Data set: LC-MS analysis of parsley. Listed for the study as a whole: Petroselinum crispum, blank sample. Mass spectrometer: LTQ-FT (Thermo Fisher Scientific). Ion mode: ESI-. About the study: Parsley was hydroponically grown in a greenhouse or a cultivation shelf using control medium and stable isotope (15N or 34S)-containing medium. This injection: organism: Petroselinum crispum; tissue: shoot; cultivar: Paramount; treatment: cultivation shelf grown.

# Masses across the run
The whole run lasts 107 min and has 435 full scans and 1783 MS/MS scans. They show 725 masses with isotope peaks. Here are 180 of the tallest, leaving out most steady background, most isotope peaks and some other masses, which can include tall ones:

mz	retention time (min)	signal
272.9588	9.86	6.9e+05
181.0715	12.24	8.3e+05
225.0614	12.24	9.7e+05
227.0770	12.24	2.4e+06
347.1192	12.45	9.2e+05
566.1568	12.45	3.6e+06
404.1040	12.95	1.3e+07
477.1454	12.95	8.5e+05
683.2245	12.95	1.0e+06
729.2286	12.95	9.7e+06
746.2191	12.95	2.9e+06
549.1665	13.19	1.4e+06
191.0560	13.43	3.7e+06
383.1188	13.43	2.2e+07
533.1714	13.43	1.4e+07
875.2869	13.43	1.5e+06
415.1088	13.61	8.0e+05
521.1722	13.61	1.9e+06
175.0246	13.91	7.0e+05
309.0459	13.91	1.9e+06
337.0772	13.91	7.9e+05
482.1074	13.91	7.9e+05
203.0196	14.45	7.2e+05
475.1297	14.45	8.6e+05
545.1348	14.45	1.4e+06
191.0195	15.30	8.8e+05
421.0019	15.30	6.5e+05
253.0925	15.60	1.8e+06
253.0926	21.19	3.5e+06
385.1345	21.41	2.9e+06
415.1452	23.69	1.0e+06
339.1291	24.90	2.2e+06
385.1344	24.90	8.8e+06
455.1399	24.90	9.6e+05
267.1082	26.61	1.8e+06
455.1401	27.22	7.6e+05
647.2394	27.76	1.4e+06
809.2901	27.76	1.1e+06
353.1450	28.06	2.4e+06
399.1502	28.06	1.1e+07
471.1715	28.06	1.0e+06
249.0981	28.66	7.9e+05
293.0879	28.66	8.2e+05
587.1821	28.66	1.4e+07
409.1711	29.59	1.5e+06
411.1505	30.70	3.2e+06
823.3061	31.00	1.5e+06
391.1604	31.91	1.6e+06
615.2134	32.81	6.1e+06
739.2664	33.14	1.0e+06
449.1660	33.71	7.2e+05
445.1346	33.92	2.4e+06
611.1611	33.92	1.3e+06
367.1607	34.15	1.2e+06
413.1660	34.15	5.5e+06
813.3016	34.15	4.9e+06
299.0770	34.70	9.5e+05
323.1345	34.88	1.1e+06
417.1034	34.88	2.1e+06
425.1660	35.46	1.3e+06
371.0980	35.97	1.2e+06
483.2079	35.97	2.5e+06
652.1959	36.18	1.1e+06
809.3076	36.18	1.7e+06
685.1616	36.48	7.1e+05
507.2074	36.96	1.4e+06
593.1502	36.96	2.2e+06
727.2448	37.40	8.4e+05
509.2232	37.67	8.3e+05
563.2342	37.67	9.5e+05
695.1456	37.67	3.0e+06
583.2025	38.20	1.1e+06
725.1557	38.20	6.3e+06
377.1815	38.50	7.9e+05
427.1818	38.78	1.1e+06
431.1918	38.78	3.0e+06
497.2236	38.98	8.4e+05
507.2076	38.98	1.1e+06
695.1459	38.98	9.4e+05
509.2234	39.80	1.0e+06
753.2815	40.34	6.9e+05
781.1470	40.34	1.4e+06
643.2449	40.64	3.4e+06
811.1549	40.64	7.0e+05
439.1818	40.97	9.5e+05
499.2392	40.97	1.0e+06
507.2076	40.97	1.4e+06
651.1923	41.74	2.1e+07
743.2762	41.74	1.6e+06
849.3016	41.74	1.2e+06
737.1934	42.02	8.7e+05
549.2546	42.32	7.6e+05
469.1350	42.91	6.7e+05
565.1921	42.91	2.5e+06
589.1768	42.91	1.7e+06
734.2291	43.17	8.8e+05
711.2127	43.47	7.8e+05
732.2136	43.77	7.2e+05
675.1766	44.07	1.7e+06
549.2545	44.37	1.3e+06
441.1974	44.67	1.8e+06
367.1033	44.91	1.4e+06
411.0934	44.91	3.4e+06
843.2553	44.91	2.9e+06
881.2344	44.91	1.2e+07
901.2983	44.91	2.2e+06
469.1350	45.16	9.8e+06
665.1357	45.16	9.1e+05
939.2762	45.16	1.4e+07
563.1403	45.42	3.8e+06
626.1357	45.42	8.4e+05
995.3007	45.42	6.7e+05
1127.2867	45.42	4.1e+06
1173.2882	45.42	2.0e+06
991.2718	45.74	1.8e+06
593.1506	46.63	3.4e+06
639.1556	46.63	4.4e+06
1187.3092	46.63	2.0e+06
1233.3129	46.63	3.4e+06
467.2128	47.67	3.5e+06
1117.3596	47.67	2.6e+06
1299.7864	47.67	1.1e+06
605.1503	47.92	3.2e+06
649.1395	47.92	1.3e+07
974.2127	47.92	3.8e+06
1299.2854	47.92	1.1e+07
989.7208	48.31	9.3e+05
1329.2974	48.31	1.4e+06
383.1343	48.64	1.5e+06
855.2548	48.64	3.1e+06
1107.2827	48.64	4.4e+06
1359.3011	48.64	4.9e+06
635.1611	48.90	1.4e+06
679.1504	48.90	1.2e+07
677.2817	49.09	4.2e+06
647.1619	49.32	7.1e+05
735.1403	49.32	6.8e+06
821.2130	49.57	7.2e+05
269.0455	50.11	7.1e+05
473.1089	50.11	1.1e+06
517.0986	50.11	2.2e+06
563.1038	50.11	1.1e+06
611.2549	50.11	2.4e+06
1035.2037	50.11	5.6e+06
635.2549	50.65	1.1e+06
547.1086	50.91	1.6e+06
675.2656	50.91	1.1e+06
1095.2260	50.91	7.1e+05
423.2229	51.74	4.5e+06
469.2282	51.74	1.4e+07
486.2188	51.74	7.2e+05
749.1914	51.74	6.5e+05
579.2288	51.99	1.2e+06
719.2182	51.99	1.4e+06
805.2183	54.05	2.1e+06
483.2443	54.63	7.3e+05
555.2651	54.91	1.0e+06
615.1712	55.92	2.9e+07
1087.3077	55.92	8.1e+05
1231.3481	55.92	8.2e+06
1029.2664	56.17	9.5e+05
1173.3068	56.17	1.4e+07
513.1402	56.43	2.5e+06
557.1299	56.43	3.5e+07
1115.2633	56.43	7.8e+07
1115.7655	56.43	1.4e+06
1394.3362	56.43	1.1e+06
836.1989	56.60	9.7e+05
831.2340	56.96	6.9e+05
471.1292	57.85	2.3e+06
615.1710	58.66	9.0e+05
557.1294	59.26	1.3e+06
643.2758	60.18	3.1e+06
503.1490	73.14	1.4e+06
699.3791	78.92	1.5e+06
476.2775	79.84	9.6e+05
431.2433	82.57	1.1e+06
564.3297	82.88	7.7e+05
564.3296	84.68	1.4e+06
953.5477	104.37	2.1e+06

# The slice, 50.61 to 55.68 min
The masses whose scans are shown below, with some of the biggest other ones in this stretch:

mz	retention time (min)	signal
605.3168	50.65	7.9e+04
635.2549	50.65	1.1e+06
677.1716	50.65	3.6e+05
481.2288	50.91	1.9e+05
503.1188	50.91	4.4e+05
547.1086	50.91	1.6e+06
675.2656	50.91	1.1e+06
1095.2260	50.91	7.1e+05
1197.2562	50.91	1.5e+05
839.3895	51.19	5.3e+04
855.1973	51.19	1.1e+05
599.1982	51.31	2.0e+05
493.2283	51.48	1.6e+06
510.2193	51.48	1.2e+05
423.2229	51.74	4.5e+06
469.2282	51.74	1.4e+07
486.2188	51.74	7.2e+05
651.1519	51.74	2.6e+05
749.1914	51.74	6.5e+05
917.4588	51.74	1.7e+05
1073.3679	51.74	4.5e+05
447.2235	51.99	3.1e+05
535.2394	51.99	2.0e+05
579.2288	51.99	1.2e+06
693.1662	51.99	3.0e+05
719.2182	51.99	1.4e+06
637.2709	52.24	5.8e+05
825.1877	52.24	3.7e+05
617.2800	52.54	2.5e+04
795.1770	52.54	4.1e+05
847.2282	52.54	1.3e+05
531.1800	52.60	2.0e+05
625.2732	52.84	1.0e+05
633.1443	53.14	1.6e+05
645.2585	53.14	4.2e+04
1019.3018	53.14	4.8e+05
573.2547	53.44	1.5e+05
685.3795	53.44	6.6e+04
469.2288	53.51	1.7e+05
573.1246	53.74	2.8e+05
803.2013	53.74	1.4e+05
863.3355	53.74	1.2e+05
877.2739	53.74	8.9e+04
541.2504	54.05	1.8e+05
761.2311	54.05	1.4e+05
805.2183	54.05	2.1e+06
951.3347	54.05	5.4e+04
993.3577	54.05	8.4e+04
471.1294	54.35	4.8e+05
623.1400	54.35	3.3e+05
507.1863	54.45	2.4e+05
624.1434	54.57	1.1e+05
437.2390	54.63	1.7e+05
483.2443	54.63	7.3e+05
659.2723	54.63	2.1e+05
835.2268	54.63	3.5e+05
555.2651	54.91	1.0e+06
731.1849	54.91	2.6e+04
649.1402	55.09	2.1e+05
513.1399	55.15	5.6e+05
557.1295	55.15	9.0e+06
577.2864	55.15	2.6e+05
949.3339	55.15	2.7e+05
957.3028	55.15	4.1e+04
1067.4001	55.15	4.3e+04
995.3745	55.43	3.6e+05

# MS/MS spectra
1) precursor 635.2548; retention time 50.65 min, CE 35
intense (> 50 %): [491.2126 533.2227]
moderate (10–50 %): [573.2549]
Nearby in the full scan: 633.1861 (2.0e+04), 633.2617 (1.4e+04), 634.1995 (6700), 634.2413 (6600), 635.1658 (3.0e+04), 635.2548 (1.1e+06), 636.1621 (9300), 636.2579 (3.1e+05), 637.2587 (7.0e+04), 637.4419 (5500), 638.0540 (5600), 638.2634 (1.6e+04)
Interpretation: Candidate ion formulas, none certain: C33H39N4O7S-, score 0.14.

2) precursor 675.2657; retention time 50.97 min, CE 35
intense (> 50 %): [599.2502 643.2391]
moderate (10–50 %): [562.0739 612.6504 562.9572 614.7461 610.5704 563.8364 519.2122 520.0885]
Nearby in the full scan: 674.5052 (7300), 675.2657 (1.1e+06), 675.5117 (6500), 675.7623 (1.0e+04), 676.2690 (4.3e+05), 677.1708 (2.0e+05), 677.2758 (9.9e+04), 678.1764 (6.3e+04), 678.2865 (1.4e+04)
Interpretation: Best ion formula, uncertain: C34H43O14-.

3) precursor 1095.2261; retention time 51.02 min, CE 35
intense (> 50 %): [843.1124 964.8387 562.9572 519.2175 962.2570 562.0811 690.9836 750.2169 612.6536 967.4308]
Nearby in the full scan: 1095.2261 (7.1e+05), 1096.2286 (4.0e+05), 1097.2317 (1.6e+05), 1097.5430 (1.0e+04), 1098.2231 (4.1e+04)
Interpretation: Best ion formula, uncertain: C50H47O28-. Much of the strong signal is not assigned to this ion.

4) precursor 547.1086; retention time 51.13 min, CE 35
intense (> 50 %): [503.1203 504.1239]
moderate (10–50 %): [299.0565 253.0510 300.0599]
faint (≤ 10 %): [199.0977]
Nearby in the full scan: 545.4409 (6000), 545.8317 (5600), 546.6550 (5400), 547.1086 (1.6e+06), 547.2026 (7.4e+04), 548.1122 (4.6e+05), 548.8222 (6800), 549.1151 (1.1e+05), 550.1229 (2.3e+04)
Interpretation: Ion C25H23O14-, likely [M-H]- of C25H24O14; structure open.
Annotated peaks: m/z 199.0977 C10H15O4-; m/z 253.0510 C15H9O4-; m/z 299.0565 C16H11O6-; m/z 503.1203 C24H23O12- (CO2 lost)

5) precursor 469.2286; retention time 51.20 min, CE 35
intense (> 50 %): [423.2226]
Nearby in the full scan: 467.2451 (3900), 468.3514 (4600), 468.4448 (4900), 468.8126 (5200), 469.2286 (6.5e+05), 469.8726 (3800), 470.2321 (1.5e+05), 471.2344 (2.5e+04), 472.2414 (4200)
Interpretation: Best ion formula, uncertain: C20H37O12-.
Annotated peaks: m/z 423.2226 C19H35O10- (CH2O2 lost)

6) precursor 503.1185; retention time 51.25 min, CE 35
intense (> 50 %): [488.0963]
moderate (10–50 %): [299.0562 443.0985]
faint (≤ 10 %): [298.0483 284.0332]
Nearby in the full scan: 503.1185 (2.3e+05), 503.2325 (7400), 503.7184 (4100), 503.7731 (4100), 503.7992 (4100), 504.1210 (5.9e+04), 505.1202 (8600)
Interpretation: Comes out with scan 4, which has this ion among its fragments, so it may be a piece broken off in the ion source. From this scan alone: The ion is C24H23O12-.
Annotated peaks: m/z 299.0562 C16H11O6-; m/z 443.0985 C22H19O10- (C2H4O2 lost); m/z 488.0963 C23H20O12-•

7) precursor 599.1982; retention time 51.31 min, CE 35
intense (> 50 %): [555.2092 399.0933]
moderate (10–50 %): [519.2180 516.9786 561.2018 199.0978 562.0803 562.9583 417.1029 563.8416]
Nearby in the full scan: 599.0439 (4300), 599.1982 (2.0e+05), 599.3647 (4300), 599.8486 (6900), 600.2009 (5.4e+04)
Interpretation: Best ion formula, uncertain: C27H35O15-.
Annotated peaks: m/z 199.0978 C10H15O4-; m/z 399.0933 C17H19O11-; m/z 417.1029 C17H21O12- (C10H14O3 lost); m/z 555.2092 C26H35O13- (CO2 lost)

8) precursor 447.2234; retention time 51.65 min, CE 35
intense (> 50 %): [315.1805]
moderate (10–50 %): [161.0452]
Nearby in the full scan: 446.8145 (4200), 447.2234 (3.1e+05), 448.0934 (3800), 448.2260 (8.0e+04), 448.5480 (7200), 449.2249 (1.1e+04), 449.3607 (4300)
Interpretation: Ion C21H35O10-, likely [M-H]- of C21H36O10; structure open.
Structure candidates for C21H36O10 [M-H]-, most likely first: CC1(C)C2CCC1(C)C(OC1OC(COC3OCC(O)(CO)C3O)C(O)C(O)C1O)C2 6%; CC1(C)C2CCC(COC3OC(COC4OCC(O)(CO)C4O)C(O)C(O)C3O)C1C2 5%; Linalyl beta-vicianoside, C=CC(C)(CCC=C(C)C)OC1OC(COC2OCC(O)C(O)C2O)C(O)C(O)C1O 4%; other 85%
Annotated peaks: m/z 161.0452 C6H9O5-; m/z 315.1805 C16H27O6- (C5H8O4 lost)

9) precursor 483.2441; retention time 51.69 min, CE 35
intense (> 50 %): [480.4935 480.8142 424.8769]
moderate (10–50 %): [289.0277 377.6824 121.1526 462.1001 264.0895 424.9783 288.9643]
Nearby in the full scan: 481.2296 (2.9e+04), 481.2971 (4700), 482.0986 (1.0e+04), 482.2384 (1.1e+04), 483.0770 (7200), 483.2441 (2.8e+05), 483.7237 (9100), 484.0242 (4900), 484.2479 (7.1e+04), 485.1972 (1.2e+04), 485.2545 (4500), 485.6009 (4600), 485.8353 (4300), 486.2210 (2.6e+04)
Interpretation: Best ion formula, uncertain: C21H39O12-. Another ion of the same compound would help confirm this. Much of the strong signal is not assigned to this ion.

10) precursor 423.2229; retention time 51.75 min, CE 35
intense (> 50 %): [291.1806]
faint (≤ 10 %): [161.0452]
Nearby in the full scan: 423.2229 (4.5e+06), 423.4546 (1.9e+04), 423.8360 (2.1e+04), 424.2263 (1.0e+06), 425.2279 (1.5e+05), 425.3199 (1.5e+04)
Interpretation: This mass peaks at the same time as that of scan 5, and together they fit one molecule, C19H36O10, as [M+HCOO]- there and [M-H]- here. That would make the ion C19H35O10-.
Structure candidates for C19H36O10 [M-H]-, most likely first: CCCCCCCCOC1OC(COC2OCC(O)C(O)C2O)C(O)C(O)C1O 10%; CCCCCCCCOC1OC(CO)C(O)C(O)C1OC1OCC(O)C(O)C1O 4%; other 86%
Annotated peaks: m/z 161.0452 C6H9O5-; m/z 291.1806 C14H27O6- (C5H8O4 lost)

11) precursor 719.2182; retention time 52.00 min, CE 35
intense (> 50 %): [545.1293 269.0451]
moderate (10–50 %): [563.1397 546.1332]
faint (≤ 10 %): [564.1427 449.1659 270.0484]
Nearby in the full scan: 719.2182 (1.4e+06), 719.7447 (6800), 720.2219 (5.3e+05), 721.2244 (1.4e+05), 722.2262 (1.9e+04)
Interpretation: Ion C34H39O17-, likely [M-H]- of C34H40O17; structure open.
Annotated peaks: m/z 269.0451 C15H9O5-; m/z 449.1659 C19H29O12-; m/z 545.1293 C26H25O13- (C8H14O4 lost); m/z 563.1397 C26H27O14- (C8H12O3 lost)

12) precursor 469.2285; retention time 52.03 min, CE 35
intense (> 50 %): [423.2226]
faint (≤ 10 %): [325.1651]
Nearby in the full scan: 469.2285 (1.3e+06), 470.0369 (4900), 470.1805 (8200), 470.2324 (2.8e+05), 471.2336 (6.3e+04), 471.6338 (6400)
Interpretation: This mass peaks at the same time as that of scan 10, and together they fit one molecule, C19H36O10, as [M-H]- there and [M+HCOO]- here. So this ion is probably C20H37O12-.
Annotated peaks: m/z 325.1651 C17H25O6-; m/z 423.2226 C19H35O10- (CH2O2 lost)

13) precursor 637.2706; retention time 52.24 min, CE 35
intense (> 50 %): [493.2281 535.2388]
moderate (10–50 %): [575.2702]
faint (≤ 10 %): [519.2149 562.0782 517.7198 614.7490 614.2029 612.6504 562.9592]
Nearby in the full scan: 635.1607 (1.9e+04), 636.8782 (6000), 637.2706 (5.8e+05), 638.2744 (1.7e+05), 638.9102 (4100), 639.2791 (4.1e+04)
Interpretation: Best ion formula, uncertain: C28H45O16-.
Annotated peaks: m/z 493.2281 C22H37O12- (C6H8O4 lost); m/z 535.2388 C24H39O13- (C4H6O3 lost); m/z 575.2702 C27H43O13- (CH2O3 lost)

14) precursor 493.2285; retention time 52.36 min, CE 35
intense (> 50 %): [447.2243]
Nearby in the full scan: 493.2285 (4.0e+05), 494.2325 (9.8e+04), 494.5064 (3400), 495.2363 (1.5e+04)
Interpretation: The ion is C22H37O12-.
Annotated peaks: m/z 447.2243 C21H35O10- (CH2O2 lost)

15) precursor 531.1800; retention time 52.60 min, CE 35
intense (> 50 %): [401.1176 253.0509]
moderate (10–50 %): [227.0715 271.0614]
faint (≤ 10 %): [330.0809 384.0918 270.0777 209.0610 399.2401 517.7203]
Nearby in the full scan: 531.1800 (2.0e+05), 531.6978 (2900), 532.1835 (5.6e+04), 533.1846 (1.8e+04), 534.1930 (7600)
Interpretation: Candidate ion formulas, none certain: C26H31N2O8S-, score 0.44.

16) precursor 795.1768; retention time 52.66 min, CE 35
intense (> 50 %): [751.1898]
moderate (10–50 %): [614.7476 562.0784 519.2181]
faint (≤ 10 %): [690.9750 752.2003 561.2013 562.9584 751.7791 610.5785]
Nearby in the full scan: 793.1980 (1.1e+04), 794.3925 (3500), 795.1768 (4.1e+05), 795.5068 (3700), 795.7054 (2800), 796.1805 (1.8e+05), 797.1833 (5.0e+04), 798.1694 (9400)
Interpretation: Best ion formula, uncertain: C38H35O19-.
Annotated peaks: m/z 751.1898 C37H35O17- (CO2 lost)

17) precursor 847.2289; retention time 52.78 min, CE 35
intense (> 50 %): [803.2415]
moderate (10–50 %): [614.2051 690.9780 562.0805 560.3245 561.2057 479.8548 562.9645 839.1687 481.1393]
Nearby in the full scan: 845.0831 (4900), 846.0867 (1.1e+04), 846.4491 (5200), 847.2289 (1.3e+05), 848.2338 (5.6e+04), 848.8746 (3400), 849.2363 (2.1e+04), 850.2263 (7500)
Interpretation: Best ion formula, uncertain: C39H43O21-.

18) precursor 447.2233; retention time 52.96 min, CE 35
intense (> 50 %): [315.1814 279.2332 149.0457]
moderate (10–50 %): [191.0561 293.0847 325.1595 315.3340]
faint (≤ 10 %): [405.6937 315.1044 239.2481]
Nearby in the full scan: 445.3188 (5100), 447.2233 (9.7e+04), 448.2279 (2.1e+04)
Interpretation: The ion is C21H35O10-.
Annotated peaks: m/z 149.0457 C5H9O5-; m/z 191.0561 C7H11O6-; m/z 279.2332 C18H31O2- (C3H4O8 lost); m/z 315.1814 C16H27O6- (C5H8O4 lost)

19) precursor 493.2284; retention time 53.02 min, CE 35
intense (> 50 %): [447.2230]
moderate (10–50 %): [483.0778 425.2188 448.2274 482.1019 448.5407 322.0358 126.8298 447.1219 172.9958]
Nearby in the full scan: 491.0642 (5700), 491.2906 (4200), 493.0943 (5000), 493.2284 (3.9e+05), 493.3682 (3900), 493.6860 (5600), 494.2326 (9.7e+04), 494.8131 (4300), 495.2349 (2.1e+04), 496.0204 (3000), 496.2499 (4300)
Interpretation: Best ion formula, uncertain: C22H37O12-. Much of the strong signal is not assigned to this ion.

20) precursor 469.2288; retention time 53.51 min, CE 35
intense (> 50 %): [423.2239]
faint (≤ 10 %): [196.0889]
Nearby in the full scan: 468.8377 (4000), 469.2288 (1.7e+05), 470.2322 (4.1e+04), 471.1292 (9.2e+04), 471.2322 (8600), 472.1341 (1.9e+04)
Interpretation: Best ion formula, uncertain: C20H37O12-.
Annotated peaks: m/z 423.2239 C19H35O10- (CH2O2 lost)

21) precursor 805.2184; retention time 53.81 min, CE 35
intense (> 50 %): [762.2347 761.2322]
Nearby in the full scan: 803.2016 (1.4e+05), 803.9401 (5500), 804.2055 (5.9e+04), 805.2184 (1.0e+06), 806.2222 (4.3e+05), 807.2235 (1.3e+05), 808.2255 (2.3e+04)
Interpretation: Best ion formula, uncertain: C37H41O20-. Much of the strong signal is not assigned to this ion.

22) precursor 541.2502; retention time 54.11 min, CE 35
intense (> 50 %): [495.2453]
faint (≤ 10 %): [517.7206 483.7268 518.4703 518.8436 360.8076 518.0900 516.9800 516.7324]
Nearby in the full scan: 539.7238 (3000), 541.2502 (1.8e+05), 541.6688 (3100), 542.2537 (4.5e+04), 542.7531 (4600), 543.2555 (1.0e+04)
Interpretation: The ion is C23H41O14-.
Annotated peaks: m/z 495.2453 C22H39O12- (CH2O2 lost)

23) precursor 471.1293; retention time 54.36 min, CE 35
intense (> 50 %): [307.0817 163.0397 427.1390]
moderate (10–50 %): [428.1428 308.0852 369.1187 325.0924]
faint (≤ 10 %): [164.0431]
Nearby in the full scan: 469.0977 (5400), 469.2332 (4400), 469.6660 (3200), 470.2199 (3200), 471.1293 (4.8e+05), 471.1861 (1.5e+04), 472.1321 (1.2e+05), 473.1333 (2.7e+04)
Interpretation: The ion is C24H23O10-.
Annotated peaks: m/z 163.0397 C9H7O3-; m/z 307.0817 C15H15O7- (C9H8O3 lost); m/z 325.0924 C15H17O8- (C9H6O2 lost); m/z 427.1390 C23H23O8- (CO2 lost)

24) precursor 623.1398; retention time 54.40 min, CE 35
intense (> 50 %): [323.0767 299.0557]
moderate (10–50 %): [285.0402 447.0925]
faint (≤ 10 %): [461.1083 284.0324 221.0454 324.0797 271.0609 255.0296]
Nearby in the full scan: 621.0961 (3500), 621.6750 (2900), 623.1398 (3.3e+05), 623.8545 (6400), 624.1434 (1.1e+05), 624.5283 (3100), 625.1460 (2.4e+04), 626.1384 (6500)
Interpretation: The ion is C31H27O14-. Likely class: Flavonoids.
Annotated peaks: m/z 221.0454 C11H9O5-; m/z 271.0609 C15H11O5-; m/z 285.0402 C15H9O6-; m/z 299.0557 C16H11O6-; m/z 323.0767 C15H15O8-; m/z 447.0925 C21H19O11- (C10H8O3 lost); m/z 461.1083 C22H21O11- (C9H6O3 lost)

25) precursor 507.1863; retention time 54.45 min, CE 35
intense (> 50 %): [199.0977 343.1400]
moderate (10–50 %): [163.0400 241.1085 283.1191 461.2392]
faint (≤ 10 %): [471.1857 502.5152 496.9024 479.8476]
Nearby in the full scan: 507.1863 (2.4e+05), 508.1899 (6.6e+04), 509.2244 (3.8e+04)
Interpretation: The ion is C25H31O11-.
Annotated peaks: m/z 163.0400 C9H7O3-; m/z 199.0977 C10H15O4-; m/z 241.1085 C12H17O5-; m/z 283.1191 C14H19O6-; m/z 343.1400 C16H23O8- (C9H8O3 lost)

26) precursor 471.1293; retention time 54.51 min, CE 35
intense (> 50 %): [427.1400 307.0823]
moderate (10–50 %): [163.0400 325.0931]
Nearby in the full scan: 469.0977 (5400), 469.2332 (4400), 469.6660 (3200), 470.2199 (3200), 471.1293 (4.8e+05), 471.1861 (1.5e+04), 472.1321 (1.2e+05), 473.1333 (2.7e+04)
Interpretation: The ion is C24H23O10-.
Annotated peaks: m/z 163.0400 C9H7O3-; m/z 307.0823 C15H15O7- (C9H8O3 lost); m/z 325.0931 C15H17O8- (C9H6O2 lost); m/z 427.1400 C23H23O8- (CO2 lost)

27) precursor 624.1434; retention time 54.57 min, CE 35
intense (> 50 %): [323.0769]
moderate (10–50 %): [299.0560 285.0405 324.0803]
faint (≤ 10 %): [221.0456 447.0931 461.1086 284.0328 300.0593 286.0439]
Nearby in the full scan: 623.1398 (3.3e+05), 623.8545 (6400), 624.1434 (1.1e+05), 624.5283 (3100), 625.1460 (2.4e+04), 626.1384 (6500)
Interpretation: Best ion formula, uncertain: C35H27ClNO8-.
Annotated peaks: m/z 221.0456 C11H9O5-; m/z 284.0328 C12H11ClNO5-; m/z 285.0405 C15H9O6-; m/z 299.0560 C16H11O6-; m/z 323.0769 C15H15O8-; m/z 447.0931 C33H16Cl-; m/z 461.1086 C34H18Cl-

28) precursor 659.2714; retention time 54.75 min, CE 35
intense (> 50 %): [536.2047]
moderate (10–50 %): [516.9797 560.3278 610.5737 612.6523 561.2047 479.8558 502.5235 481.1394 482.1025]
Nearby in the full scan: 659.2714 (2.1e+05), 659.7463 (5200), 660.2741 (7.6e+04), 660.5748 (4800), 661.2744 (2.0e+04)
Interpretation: Candidate ion formulas, none certain: C35H39N4O9-, score 0.08.

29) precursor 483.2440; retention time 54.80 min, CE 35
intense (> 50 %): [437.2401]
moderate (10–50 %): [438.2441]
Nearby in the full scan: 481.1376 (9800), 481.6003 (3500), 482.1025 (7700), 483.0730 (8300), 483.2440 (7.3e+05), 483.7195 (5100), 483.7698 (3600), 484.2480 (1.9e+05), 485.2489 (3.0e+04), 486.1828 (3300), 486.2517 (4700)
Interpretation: Best ion formula, uncertain: C21H39O12-. Another ion of the same compound would help confirm this.
Annotated peaks: m/z 437.2401 C20H37O10- (CH2O2 lost)

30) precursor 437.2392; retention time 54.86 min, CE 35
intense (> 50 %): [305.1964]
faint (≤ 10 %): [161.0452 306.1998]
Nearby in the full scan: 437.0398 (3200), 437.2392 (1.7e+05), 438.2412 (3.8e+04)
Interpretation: Appears at about the same time as scan 29, which has this ion among its fragments, so it may be a piece broken off in the ion source. Without that clue: Best ion formula, uncertain: C20H37O10-.
Annotated peaks: m/z 161.0452 C6H9O5-; m/z 305.1964 C15H29O6- (C5H8O4 lost)

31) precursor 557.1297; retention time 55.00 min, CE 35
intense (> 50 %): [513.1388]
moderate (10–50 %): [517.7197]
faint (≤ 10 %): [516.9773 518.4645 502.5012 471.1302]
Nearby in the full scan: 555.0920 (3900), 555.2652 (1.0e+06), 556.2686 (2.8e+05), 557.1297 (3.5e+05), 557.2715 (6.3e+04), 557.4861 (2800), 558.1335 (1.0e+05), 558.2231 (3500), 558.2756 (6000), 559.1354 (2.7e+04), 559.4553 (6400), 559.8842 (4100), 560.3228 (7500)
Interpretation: Ion C27H25O13-, likely [M-H]- of C27H26O13; structure open. A better scan would help confirm this.
Annotated peaks: m/z 471.1302 C24H23O10- (C3H2O3 lost); m/z 513.1388 C26H25O11- (CO2 lost)

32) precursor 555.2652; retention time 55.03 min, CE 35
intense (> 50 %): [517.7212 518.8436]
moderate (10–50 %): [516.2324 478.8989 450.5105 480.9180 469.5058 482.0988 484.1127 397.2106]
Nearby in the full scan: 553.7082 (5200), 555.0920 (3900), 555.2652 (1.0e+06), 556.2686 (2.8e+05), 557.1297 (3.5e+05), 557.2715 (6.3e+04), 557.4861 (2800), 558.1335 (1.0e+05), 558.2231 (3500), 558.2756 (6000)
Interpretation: Best ion formula, uncertain: C24H43O14-. Much of the strong signal is not assigned to this ion.

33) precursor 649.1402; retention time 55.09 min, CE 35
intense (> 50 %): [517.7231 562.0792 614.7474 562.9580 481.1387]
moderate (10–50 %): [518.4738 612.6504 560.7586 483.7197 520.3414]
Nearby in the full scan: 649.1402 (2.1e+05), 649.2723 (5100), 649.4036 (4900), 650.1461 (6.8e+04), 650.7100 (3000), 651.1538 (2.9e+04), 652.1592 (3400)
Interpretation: Best ion formula, uncertain: C29H29O17-. Much of the strong signal is not assigned to this ion.

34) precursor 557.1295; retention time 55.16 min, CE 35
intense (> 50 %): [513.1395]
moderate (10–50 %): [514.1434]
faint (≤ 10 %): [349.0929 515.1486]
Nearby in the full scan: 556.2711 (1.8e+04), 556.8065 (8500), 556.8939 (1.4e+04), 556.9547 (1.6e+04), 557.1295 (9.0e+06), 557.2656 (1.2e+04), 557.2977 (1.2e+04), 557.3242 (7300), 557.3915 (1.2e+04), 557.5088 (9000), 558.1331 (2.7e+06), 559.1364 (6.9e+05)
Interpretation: Ion C27H25O13-, likely [M-H]- of C27H26O13; structure open.
Annotated peaks: m/z 349.0929 C17H17O8-; m/z 513.1395 C26H25O11- (CO2 lost)

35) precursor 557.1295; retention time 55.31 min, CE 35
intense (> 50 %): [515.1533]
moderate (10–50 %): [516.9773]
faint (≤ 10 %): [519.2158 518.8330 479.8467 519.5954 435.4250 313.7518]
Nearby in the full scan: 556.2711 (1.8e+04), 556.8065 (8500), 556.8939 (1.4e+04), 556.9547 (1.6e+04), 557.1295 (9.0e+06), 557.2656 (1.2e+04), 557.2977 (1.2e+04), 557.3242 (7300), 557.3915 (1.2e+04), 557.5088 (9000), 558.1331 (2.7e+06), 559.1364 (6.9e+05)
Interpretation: Best ion formula, uncertain: C27H25O13-. A better scan would help confirm this. Much of the strong signal is not assigned to this ion.

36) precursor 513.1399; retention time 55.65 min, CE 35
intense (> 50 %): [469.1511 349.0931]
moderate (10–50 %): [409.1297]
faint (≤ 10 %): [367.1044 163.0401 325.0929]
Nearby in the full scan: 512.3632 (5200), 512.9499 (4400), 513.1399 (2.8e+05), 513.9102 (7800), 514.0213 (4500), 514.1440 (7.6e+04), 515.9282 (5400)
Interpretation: This mass peaks at the same time as that of scan 31, which has this ion among its fragments, so it may be a piece formed before the scan. Going by this scan only: The ion is C26H25O11-.
Annotated peaks: m/z 163.0401 C9H7O3-; m/z 325.0929 C15H17O8- (C11H8O3 lost); m/z 349.0931 C17H17O8- (C9H8O3 lost); m/z 367.1044 C17H19O9- (C9H6O2 lost); m/z 409.1297 C23H21O7- (C3H4O4 lost); m/z 469.1511 C25H25O9- (CO2 lost)

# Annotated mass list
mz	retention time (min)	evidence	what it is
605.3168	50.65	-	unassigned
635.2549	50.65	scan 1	unassigned
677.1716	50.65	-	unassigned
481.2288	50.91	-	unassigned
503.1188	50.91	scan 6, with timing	C24H23O12-, probably an in-source fragment of the molecule that gives 547.1086 (C25H24O14)
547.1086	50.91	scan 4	probably C25H24O14 [M-H]-
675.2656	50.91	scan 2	tentatively C34H43O14-
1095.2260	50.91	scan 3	tentatively C50H47O28- (the spectrum may be mixed)
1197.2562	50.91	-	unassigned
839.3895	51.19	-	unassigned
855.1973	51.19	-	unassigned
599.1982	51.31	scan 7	tentatively C27H35O15-
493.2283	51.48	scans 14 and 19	C22H37O12-
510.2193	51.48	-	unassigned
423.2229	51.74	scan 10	probably C19H36O10 [M-H]-
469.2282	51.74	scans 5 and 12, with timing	probably [M+HCOO]- of the molecule that gives 423.2229 (C19H36O10)
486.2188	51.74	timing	probably [M+NO3]- of the molecule that gives 423.2229 (C19H36O10)
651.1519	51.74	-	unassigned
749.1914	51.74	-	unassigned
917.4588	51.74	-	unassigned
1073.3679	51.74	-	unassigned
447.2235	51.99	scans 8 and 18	probably C21H36O10 [M-H]-
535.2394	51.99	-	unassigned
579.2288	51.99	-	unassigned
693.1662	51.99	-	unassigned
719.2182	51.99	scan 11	probably C34H40O17 [M-H]-
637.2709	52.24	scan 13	tentatively C28H45O16-
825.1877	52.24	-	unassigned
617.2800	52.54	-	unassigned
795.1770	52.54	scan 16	tentatively C38H35O19-
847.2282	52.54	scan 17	tentatively C39H43O21-
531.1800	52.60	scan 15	unassigned
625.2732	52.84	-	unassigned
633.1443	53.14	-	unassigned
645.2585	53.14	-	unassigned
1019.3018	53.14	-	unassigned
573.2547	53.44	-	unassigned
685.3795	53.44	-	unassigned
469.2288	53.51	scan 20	tentatively C20H37O12-
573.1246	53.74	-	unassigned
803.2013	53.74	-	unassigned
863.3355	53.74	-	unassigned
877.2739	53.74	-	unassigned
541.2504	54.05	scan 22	C23H41O14-
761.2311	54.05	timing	probably an in-source fragment of the molecule that gives 805.2183 (tentatively C37H41O20-)
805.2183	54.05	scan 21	tentatively C37H41O20- (the spectrum may be mixed)
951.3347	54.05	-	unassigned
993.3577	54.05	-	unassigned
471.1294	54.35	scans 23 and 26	C24H23O10-
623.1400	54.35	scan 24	C31H27O14-
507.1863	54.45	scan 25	C25H31O11-
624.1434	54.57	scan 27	tentatively C35H27ClNO8-
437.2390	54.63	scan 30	tentatively C20H37O10-
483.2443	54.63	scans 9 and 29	tentatively C21H39O12- (the spectrum may be mixed)
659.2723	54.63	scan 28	unassigned
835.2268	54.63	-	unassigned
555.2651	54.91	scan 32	tentatively C24H43O14- (the spectrum may be mixed)
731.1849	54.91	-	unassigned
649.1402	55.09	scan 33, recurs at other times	tentatively C29H29O17- (the spectrum may be mixed) (perhaps background, or a peak's tail)
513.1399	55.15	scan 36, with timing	C26H25O11-, probably an in-source fragment of the molecule that gives 557.1295 (C27H26O13)
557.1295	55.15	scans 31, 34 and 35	probably C27H26O13 [M-H]-
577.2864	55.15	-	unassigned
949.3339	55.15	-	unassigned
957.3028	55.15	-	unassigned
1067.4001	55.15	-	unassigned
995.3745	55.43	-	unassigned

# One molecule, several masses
- At 50.91 min, 2 masses probably come from one molecule, C25H24O14: 547.1086 [M-H]- and 503.1188 fragment.
- At 51.74 min, 3 masses probably come from one molecule, C19H36O10: 423.2229 [M-H]-, 469.2282 [M+HCOO]- and 486.2188 [M+NO3]-.
- At 55.15 min, 2 masses probably come from one molecule, C27H26O13: 557.1295 [M-H]- and 513.1399 fragment.